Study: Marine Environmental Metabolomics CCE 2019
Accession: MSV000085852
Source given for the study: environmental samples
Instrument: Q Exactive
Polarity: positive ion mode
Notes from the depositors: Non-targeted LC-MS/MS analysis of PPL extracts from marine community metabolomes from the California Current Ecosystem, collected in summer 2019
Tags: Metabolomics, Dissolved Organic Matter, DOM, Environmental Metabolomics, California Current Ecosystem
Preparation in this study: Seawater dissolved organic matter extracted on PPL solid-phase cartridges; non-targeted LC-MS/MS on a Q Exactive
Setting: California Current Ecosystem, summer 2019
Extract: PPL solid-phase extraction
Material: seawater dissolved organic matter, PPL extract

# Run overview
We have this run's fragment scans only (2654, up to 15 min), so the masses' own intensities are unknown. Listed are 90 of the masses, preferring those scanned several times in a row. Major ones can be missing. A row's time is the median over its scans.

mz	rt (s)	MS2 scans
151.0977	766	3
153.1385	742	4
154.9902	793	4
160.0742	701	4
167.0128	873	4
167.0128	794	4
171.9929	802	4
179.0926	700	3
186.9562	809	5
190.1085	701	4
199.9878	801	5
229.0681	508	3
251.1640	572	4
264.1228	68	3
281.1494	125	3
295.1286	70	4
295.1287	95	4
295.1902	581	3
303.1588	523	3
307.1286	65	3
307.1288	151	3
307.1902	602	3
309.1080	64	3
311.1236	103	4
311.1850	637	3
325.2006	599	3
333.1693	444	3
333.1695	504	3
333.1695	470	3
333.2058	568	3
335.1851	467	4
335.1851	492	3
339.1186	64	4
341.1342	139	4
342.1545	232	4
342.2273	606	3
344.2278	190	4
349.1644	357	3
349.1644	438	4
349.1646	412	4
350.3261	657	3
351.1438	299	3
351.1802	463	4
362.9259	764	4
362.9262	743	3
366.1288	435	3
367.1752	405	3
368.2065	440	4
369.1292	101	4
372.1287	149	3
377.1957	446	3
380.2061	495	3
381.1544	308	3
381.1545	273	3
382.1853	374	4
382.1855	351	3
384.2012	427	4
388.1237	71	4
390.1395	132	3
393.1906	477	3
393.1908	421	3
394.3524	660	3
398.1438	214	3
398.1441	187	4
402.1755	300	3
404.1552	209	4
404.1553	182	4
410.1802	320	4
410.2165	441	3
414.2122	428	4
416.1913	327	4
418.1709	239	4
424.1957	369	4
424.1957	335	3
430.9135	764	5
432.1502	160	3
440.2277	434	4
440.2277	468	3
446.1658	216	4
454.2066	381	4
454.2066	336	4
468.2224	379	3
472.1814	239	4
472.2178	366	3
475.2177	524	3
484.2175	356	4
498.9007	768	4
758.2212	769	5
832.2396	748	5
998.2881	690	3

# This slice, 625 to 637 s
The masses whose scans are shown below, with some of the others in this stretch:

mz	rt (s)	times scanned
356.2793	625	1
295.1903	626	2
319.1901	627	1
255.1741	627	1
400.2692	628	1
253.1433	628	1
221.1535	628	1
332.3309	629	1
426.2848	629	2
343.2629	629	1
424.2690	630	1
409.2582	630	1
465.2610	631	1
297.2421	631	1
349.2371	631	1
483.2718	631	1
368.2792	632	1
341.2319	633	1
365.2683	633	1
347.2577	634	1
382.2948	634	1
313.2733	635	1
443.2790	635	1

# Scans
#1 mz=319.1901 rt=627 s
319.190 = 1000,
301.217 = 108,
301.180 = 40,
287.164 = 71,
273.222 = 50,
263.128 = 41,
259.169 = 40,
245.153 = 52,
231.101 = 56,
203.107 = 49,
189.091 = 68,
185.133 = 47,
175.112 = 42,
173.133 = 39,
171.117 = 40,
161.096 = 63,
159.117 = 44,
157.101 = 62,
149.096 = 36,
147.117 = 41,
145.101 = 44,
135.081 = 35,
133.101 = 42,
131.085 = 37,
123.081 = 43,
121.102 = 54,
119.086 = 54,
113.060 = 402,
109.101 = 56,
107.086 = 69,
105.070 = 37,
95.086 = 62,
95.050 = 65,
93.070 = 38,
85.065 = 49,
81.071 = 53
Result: The ion is C19H27O4+.
Fragment ions: 81.071 = C6H9+; 85.065 = C5H9O+; 93.070 = C7H9+; 95.050 = C6H7O+; 95.086 = C7H11+; 105.070 = C8H9+; 107.086 = C8H11+; 109.101 = C8H13+; 113.060 = C6H9O2+; 119.086 = C9H11+; 121.102 = C9H13+; 123.081 = C8H11O+; 131.085 = C10H11+; 133.101 = C10H13+; 135.081 = C9H11O+; 145.101 = C11H13+; 147.117 = C11H15+; 149.096 = C10H13O+; 157.101 = C12H13+; 159.117 = C12H15+; 161.096 = C11H13O+; 171.117 = C13H15+; 173.133 = C13H17+; 175.112 = C12H15O+; 185.133 = C14H17+; 189.091 = C12H13O2+; 203.107 = C13H15O2+; 245.153 = C16H21O2+; 259.169 = C17H23O2+; 263.128 = C15H19O4+; 287.164 = C18H23O3+; 301.180 = C19H25O3+; 319.190 = precursor

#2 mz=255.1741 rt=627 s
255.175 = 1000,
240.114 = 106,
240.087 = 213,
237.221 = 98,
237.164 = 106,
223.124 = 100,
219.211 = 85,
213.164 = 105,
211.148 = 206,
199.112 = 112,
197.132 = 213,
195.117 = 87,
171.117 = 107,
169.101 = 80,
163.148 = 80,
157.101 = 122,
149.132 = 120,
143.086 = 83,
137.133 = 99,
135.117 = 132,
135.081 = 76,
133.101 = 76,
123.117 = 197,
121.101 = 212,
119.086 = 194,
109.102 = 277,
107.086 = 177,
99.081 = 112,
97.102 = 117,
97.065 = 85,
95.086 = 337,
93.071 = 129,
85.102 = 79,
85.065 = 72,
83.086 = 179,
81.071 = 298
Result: The ion is C18H23O+.
Fragment ions: 81.071 = C6H9+; 83.086 = C6H11+; 85.065 = C5H9O+; 85.102 = C6H13+; 93.071 = C7H9+; 95.086 = C7H11+; 97.065 = C6H9O+; 97.102 = C7H13+; 99.081 = C6H11O+; 107.086 = C8H11+; 109.102 = C8H13+; 119.086 = C9H11+; 121.101 = C9H13+; 123.117 = C9H15+; 133.101 = C10H13+; 135.081 = C9H11O+; 135.117 = C10H15+; 137.133 = C10H17+; 143.086 = C11H11+; 149.132 = C11H17+; 157.101 = C12H13+; 163.148 = C12H19+; 169.101 = C13H13+; 171.117 = C13H15+; 195.117 = C15H15+; 197.132 = C15H17+; 199.112 = C14H15O+; 211.148 = C16H19+; 213.164 = C16H21+; 237.164 = C18H21+; 255.175 = precursor

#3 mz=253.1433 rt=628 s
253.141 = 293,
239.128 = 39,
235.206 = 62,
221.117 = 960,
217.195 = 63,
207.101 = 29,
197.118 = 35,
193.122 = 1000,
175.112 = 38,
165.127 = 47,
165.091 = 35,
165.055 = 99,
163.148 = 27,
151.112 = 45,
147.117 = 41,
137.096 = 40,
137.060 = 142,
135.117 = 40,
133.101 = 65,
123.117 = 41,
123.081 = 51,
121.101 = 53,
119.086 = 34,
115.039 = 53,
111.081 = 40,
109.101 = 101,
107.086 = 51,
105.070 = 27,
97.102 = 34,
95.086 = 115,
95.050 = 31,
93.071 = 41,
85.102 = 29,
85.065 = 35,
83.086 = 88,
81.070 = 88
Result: The ion is C14H21O4+.
Fragment ions: 81.070 = C6H9+; 83.086 = C6H11+; 93.071 = C7H9+; 95.086 = C7H11+; 107.086 = C8H11+; 109.101 = C8H13+; 115.039 = C5H7O3+; 121.101 = C9H13+; 123.081 = C8H11O+; 123.117 = C9H15+; 133.101 = C10H13+; 135.117 = C10H15+; 137.060 = C8H9O2+; 137.096 = C9H13O+; 147.117 = C11H15+; 151.112 = C10H15O+; 165.055 = C9H9O3+; 165.127 = C11H17O+; 193.122 = C12H17O2+; 221.117 = C13H17O3+; 253.141 = precursor

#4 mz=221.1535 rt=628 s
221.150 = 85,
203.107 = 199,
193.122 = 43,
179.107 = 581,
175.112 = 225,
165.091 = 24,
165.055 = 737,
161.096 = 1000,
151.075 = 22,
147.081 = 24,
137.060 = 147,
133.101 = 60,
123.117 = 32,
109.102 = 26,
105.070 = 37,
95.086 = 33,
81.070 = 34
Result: The ion is C14H21O2+.
Fragment ions: 133.101 = C10H13+; 137.060 = C8H9O2+; 161.096 = C11H13O+; 175.112 = C12H15O+; 179.107 = C11H15O2+; 193.122 = C12H17O2+

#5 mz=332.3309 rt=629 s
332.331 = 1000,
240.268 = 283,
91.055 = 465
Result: [M]+ of C23H42N: Benzyl-dimethyl-tetradecylammonium, CCCCCCCCCCCCCC[N+](C)(C)Cc1ccccc1, or an isomer much like it. Likely class: Benzene and substituted derivatives.
Fragment ions: 91.055 = C7H7+; 240.268 = C16H34N+; 332.331 = precursor

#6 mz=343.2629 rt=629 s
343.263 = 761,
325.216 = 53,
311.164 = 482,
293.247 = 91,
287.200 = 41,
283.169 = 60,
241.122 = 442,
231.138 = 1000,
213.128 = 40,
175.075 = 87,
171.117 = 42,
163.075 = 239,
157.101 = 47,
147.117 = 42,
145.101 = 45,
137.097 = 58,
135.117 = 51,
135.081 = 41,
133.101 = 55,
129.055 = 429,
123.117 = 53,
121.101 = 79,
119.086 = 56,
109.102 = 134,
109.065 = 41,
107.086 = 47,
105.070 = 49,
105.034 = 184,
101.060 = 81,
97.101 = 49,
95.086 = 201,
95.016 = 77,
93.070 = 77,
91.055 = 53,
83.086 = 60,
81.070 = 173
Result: The ion is C23H35O2+. This scan alone may not settle the call.
Fragment ions: 81.070 = C6H9+; 83.086 = C6H11+; 91.055 = C7H7+; 93.070 = C7H9+; 95.086 = C7H11+; 97.101 = C7H13+; 101.060 = C5H9O2+; 105.034 = C7H5O+; 105.070 = C8H9+; 107.086 = C8H11+; 109.065 = C7H9O+; 109.102 = C8H13+; 119.086 = C9H11+; 121.101 = C9H13+; 123.117 = C9H15+; 133.101 = C10H13+; 135.081 = C9H11O+; 135.117 = C10H15+; 137.097 = C9H13O+; 145.101 = C11H13+; 147.117 = C11H15+; 157.101 = C12H13+; 163.075 = C10H11O2+; 171.117 = C13H15+; 175.075 = C11H11O2+; 213.128 = C15H17O+; 231.138 = C15H19O2+; 287.200 = C19H27O2+; 343.263 = precursor

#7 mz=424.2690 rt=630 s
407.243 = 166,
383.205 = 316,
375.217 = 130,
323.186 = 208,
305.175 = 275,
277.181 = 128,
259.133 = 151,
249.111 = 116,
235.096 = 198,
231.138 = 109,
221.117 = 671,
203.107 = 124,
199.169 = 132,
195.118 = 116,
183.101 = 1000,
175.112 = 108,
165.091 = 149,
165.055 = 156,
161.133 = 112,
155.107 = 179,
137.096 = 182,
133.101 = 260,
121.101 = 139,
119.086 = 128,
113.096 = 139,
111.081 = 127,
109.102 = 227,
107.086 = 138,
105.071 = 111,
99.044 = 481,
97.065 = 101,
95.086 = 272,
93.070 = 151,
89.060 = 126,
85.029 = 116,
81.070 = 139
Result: Likely formula C23H34O6 ([M+NH4]+, ion C23H38NO6+).
Fragment ions: 81.070 = C6H9+; 85.029 = C4H5O2+; 93.070 = C7H9+; 95.086 = C7H11+; 97.065 = C6H9O+; 99.044 = C5H7O2+; 105.071 = C8H9+; 107.086 = C8H11+; 109.102 = C8H13+; 111.081 = C7H11O+; 113.096 = C7H13O+; 119.086 = C9H11+; 121.101 = C9H13+; 133.101 = C10H13+; 137.096 = C9H13O+; 155.107 = C9H15O2+; 161.133 = C12H17+; 165.055 = C9H9O3+; 165.091 = C10H13O2+; 175.112 = C12H15O+; 183.101 = C10H15O3+; 195.118 = C15H15+; 199.169 = C12H23O2+; 203.107 = C13H15O2+; 221.117 = C13H17O3+; 231.138 = C15H19O2+; 235.096 = C13H15O4+; 277.181 = C17H25O3+; 305.175 = C18H25O4+; 323.186 = C18H27O5+; 375.217 = C22H31O5+; 407.243 = C23H35O6+

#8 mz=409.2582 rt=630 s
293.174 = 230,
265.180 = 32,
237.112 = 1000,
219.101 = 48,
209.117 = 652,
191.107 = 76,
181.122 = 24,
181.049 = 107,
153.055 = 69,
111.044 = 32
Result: Best ion formula, uncertain: C23H37O6+.
Fragment ions: 153.055 = C8H9O3+; 181.049 = C9H9O4+; 191.107 = C12H15O2+; 209.117 = C12H17O3+; 219.101 = C13H15O3+; 237.112 = C13H17O4+; 293.174 = C17H25O4+

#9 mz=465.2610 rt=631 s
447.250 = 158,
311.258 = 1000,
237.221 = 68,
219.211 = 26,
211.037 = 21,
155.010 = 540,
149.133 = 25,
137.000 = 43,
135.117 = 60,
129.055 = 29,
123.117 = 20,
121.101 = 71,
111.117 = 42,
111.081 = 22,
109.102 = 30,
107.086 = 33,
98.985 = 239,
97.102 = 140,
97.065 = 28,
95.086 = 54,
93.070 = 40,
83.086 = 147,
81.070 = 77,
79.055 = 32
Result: The ion is C27H38NaO5+. This ion alone may not settle the call.
Fragment ions: 81.070 = C6H9+; 83.086 = C6H11+; 95.086 = C7H11+; 97.102 = C7H13+; 111.117 = C8H15+; 121.101 = C9H13+; 135.117 = C10H15+; 237.221 = C16H29O+; 311.258 = C19H35O3+; 447.250 = C27H36NaO4+

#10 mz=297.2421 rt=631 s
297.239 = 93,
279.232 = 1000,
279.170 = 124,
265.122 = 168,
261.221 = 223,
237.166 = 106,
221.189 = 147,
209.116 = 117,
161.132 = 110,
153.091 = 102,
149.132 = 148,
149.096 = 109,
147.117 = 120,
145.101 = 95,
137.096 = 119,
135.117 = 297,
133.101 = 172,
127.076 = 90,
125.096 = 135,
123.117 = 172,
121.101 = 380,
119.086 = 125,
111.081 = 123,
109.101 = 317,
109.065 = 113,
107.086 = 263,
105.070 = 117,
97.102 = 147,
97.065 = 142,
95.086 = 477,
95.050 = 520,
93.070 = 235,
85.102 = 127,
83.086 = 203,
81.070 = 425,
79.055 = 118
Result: The ion is C18H33O3+.
Fragment ions: 79.055 = C6H7+; 81.070 = C6H9+; 83.086 = C6H11+; 85.102 = C6H13+; 93.070 = C7H9+; 95.050 = C6H7O+; 95.086 = C7H11+; 97.065 = C6H9O+; 97.102 = C7H13+; 105.070 = C8H9+; 107.086 = C8H11+; 109.065 = C7H9O+; 109.101 = C8H13+; 111.081 = C7H11O+; 119.086 = C9H11+; 121.101 = C9H13+; 123.117 = C9H15+; 125.096 = C8H13O+; 127.076 = C7H11O2+; 133.101 = C10H13+; 135.117 = C10H15+; 137.096 = C9H13O+; 145.101 = C11H13+; 147.117 = C11H15+; 149.096 = C10H13O+; 149.132 = C11H17+; 153.091 = C9H13O2+; 161.132 = C12H17+; 261.221 = C18H29O+; 279.232 = C18H31O2+

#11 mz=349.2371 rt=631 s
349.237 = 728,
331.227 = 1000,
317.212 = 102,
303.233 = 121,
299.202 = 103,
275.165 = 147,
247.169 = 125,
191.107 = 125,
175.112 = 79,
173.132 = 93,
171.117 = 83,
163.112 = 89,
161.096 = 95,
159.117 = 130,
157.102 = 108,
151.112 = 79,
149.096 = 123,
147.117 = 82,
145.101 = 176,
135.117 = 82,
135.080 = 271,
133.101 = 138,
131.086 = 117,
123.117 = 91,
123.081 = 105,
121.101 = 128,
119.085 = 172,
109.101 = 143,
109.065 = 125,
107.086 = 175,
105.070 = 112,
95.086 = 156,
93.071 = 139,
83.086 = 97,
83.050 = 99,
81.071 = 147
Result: The ion is C21H33O4+.
Chance of each structure for C21H32O4 [M+H]+: Alfadolone, CC12CC(=O)C3C(CCC4CC(O)CCC43C)C1CCC2C(=O)CO: 15%; not listed: 85%
Fragment ions: 81.071 = C6H9+; 83.050 = C5H7O+; 83.086 = C6H11+; 93.071 = C7H9+; 95.086 = C7H11+; 105.070 = C8H9+; 107.086 = C8H11+; 109.065 = C7H9O+; 109.101 = C8H13+; 119.085 = C9H11+; 121.101 = C9H13+; 123.081 = C8H11O+; 123.117 = C9H15+; 131.086 = C10H11+; 133.101 = C10H13+; 135.080 = C9H11O+; 135.117 = C10H15+; 145.101 = C11H13+; 147.117 = C11H15+; 149.096 = C10H13O+; 151.112 = C10H15O+; 157.102 = C12H13+; 159.117 = C12H15+; 161.096 = C11H13O+; 163.112 = C11H15O+; 171.117 = C13H15+; 173.132 = C13H17+; 175.112 = C12H15O+; 191.107 = C12H15O2+; 275.165 = C17H23O3+; 299.202 = C20H27O2+; 303.233 = C20H31O2+; 317.212 = C20H29O3+; 331.227 = C21H31O3+; 349.237 = precursor

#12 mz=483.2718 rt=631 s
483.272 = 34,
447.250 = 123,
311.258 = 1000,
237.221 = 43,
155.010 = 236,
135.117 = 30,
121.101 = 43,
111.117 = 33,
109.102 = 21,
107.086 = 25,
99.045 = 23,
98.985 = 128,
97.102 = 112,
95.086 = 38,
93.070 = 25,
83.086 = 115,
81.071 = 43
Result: Likely formula C22H43O9P ([M+H]+, ion C22H44O9P+). Likely class: Glycerophospholipids.
Fragment ions: 81.071 = C6H9+; 83.086 = C6H11+; 97.102 = C7H13+; 98.985 = H4O4P+; 121.101 = C9H13+; 155.010 = C3H8O5P+; 237.221 = C16H29O+; 311.258 = C19H35O3+; 447.250 = C22H40O7P+; 483.272 = precursor

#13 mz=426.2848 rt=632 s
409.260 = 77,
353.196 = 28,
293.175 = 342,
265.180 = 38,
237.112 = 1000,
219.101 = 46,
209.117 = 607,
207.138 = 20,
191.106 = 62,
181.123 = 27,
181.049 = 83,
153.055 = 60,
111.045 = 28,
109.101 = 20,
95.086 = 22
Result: Likely formula C23H36O6 ([M+NH4]+, ion C23H40NO6+).
Fragment ions: 153.055 = C8H9O3+; 181.049 = C9H9O4+; 191.106 = C12H15O2+; 209.117 = C12H17O3+; 219.101 = C13H15O3+; 237.112 = C13H17O4+; 293.175 = C17H25O4+; 409.260 = C23H37O6+

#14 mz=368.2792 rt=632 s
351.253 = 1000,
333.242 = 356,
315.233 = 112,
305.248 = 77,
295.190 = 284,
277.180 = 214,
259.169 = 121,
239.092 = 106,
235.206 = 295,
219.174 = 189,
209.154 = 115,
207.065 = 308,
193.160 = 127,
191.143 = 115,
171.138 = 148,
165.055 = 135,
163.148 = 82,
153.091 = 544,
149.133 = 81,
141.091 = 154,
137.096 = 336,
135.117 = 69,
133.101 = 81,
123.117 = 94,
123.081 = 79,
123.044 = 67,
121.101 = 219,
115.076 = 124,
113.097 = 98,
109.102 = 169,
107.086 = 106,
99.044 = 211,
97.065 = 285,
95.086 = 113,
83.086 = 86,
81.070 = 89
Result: Likely formula C21H34O4 ([M+NH4]+, ion C21H38NO4+).
Fragment ions: 81.070 = C6H9+; 83.086 = C6H11+; 95.086 = C7H11+; 97.065 = C6H9O+; 99.044 = C5H7O2+; 107.086 = C8H11+; 109.102 = C8H13+; 113.097 = C7H13O+; 115.076 = C6H11O2+; 121.101 = C9H13+; 123.044 = C7H7O2+; 123.081 = C8H11O+; 123.117 = C9H15+; 133.101 = C10H13+; 135.117 = C10H15+; 137.096 = C9H13O+; 141.091 = C8H13O2+; 149.133 = C11H17+; 153.091 = C9H13O2+; 163.148 = C12H19+; 165.055 = C9H9O3+; 171.138 = C10H19O2+; 191.143 = C13H19O+; 193.160 = C13H21O+; 209.154 = C13H21O2+; 219.174 = C15H23O+; 235.206 = C16H27O+; 305.248 = C20H33O2+; 315.233 = C21H31O2+

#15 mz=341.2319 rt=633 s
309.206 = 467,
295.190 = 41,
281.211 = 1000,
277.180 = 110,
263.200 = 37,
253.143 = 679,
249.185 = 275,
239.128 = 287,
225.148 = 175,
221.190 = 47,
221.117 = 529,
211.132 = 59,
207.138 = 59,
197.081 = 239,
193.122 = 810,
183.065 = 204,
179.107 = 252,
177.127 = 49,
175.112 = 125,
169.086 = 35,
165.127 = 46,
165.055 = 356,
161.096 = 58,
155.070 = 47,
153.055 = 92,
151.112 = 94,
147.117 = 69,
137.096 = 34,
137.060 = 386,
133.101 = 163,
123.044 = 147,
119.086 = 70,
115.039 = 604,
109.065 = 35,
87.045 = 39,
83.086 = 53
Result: Likely formula C19H32O5 ([M+H]+, ion C19H33O5+).
Fragment ions: 83.086 = C6H11+; 115.039 = C5H7O3+; 119.086 = C9H11+; 123.044 = C7H7O2+; 133.101 = C10H13+; 137.060 = C8H9O2+; 147.117 = C11H15+; 151.112 = C10H15O+; 153.055 = C8H9O3+; 155.070 = C8H11O3+; 161.096 = C11H13O+; 165.055 = C9H9O3+; 165.127 = C11H17O+; 175.112 = C12H15O+; 177.127 = C12H17O+; 179.107 = C11H15O2+; 183.065 = C9H11O4+; 193.122 = C12H17O2+; 197.081 = C10H13O4+; 207.138 = C13H19O2+; 211.132 = C12H19O3+; 221.190 = C15H25O+; 225.148 = C13H21O3+; 239.128 = C13H19O4+; 249.185 = C16H25O2+; 253.143 = C14H21O4+; 277.180 = C17H25O3+; 281.211 = C17H29O3+; 295.190 = C17H27O4+; 309.206 = C18H29O4+

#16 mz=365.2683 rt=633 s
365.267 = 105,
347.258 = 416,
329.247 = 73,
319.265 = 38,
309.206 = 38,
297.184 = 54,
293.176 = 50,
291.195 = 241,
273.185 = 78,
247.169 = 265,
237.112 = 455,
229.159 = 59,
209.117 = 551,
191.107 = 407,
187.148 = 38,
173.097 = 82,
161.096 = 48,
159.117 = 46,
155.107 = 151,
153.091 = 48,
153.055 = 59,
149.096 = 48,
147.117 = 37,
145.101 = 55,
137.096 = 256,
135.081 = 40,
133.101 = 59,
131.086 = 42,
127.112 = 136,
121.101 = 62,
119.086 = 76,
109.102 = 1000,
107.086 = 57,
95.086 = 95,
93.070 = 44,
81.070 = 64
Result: The ion is C22H37O4+.
Fragment ions: 81.070 = C6H9+; 93.070 = C7H9+; 95.086 = C7H11+; 107.086 = C8H11+; 109.102 = C8H13+; 119.086 = C9H11+; 121.101 = C9H13+; 127.112 = C8H15O+; 131.086 = C10H11+; 133.101 = C10H13+; 135.081 = C9H11O+; 137.096 = C9H13O+; 145.101 = C11H13+; 149.096 = C10H13O+; 153.055 = C8H9O3+; 153.091 = C9H13O2+; 155.107 = C9H15O2+; 159.117 = C12H15+; 161.096 = C11H13O+; 173.097 = C12H13O+; 191.107 = C12H15O2+; 209.117 = C12H17O3+; 237.112 = C13H17O4+; 247.169 = C16H23O2+; 291.195 = C18H27O3+; 293.176 = C17H25O4+; 329.247 = C22H33O2+; 347.258 = C22H35O3+; 365.267 = precursor

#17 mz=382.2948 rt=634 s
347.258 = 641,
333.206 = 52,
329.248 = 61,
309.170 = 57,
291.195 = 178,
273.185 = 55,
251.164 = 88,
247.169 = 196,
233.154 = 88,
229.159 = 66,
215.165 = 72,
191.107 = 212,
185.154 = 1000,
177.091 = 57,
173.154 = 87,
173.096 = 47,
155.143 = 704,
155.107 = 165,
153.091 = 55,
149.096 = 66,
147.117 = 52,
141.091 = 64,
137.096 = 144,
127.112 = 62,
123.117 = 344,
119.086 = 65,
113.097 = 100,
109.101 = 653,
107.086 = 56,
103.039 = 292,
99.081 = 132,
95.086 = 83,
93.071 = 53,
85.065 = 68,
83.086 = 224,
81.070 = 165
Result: Best ion formula, uncertain: C22H40NO4+.
Fragment ions: 81.070 = C6H9+; 83.086 = C6H11+; 85.065 = C5H9O+; 93.071 = C7H9+; 95.086 = C7H11+; 99.081 = C6H11O+; 103.039 = C4H7O3+; 107.086 = C8H11+; 109.101 = C8H13+; 113.097 = C7H13O+; 119.086 = C9H11+; 123.117 = C9H15+; 127.112 = C8H15O+; 137.096 = C9H13O+; 141.091 = C8H13O2+; 147.117 = C11H15+; 149.096 = C10H13O+; 153.091 = C9H13O2+; 155.107 = C9H15O2+; 155.143 = C10H19O+; 173.096 = C12H13O+; 173.154 = C10H21O2+; 177.091 = C11H13O2+; 185.154 = C11H21O2+; 191.107 = C12H15O2+; 215.165 = C12H23O3+; 251.164 = C15H23O3+; 329.248 = C22H33O2+; 347.258 = C22H35O3+

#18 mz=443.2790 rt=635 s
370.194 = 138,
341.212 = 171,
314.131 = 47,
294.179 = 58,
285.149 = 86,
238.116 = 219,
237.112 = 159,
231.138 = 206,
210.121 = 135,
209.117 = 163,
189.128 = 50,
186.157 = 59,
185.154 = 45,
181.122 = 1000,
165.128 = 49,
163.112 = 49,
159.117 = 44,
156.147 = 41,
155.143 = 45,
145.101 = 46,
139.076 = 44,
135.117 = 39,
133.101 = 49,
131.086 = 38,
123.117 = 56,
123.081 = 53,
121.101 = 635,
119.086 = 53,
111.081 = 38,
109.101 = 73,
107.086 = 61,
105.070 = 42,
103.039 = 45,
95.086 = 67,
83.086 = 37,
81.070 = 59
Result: The ion is C27H39O5+.
Fragment ions: 81.070 = C6H9+; 95.086 = C7H11+; 103.039 = C4H7O3+; 105.070 = C8H9+; 107.086 = C8H11+; 109.101 = C8H13+; 119.086 = C9H11+; 121.101 = C9H13+; 123.081 = C8H11O+; 123.117 = C9H15+; 133.101 = C10H13+; 139.076 = C8H11O2+; 145.101 = C11H13+; 155.143 = C10H19O+; 159.117 = C12H15+; 163.112 = C11H15O+; 165.128 = C11H17O+; 181.122 = C11H17O2+; 185.154 = C11H21O2+; 189.128 = C13H17O+; 209.117 = C12H17O3+; 231.138 = C15H19O2+; 237.112 = C13H17O4+; 285.149 = C18H21O3+; 341.212 = C22H29O3+

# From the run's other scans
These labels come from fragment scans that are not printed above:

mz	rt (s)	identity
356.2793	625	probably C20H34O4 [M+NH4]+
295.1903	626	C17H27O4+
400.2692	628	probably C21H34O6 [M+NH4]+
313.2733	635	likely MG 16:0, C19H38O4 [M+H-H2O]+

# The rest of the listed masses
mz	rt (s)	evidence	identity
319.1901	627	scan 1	C19H27O4+
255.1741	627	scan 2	C18H23O+
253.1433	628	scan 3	C14H21O4+
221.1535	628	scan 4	C14H21O2+
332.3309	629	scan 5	Benzyl-dimethyl-tetradecylammonium or an isomer, C23H42N [M]+, usually a lab contaminant
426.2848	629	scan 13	probably C23H36O6 [M+NH4]+
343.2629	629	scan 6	probably C23H35O2+
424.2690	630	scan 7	probably C23H34O6 [M+NH4]+
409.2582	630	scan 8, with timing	probably [M+H]+ of the molecule that gives 426.2848 (C23H36O6)
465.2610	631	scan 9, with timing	probably C27H38NaO5+, though it may just be [M+H-H2O]+ of the molecule that gives 483.2718 (C22H43O9P)
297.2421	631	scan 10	C18H33O3+
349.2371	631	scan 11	C21H33O4+
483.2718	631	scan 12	probably C22H43O9P [M+H]+
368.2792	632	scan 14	probably C21H34O4 [M+NH4]+
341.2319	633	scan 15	probably C19H32O5 [M+H]+
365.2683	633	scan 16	C22H37O4+
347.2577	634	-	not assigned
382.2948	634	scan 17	tentatively C22H40NO4+
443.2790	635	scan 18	C27H39O5+

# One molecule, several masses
- At 629 s, 2 masses probably come from one molecule, C23H36O6: 426.2848 [M+NH4]+ and 409.2582 [M+H]+.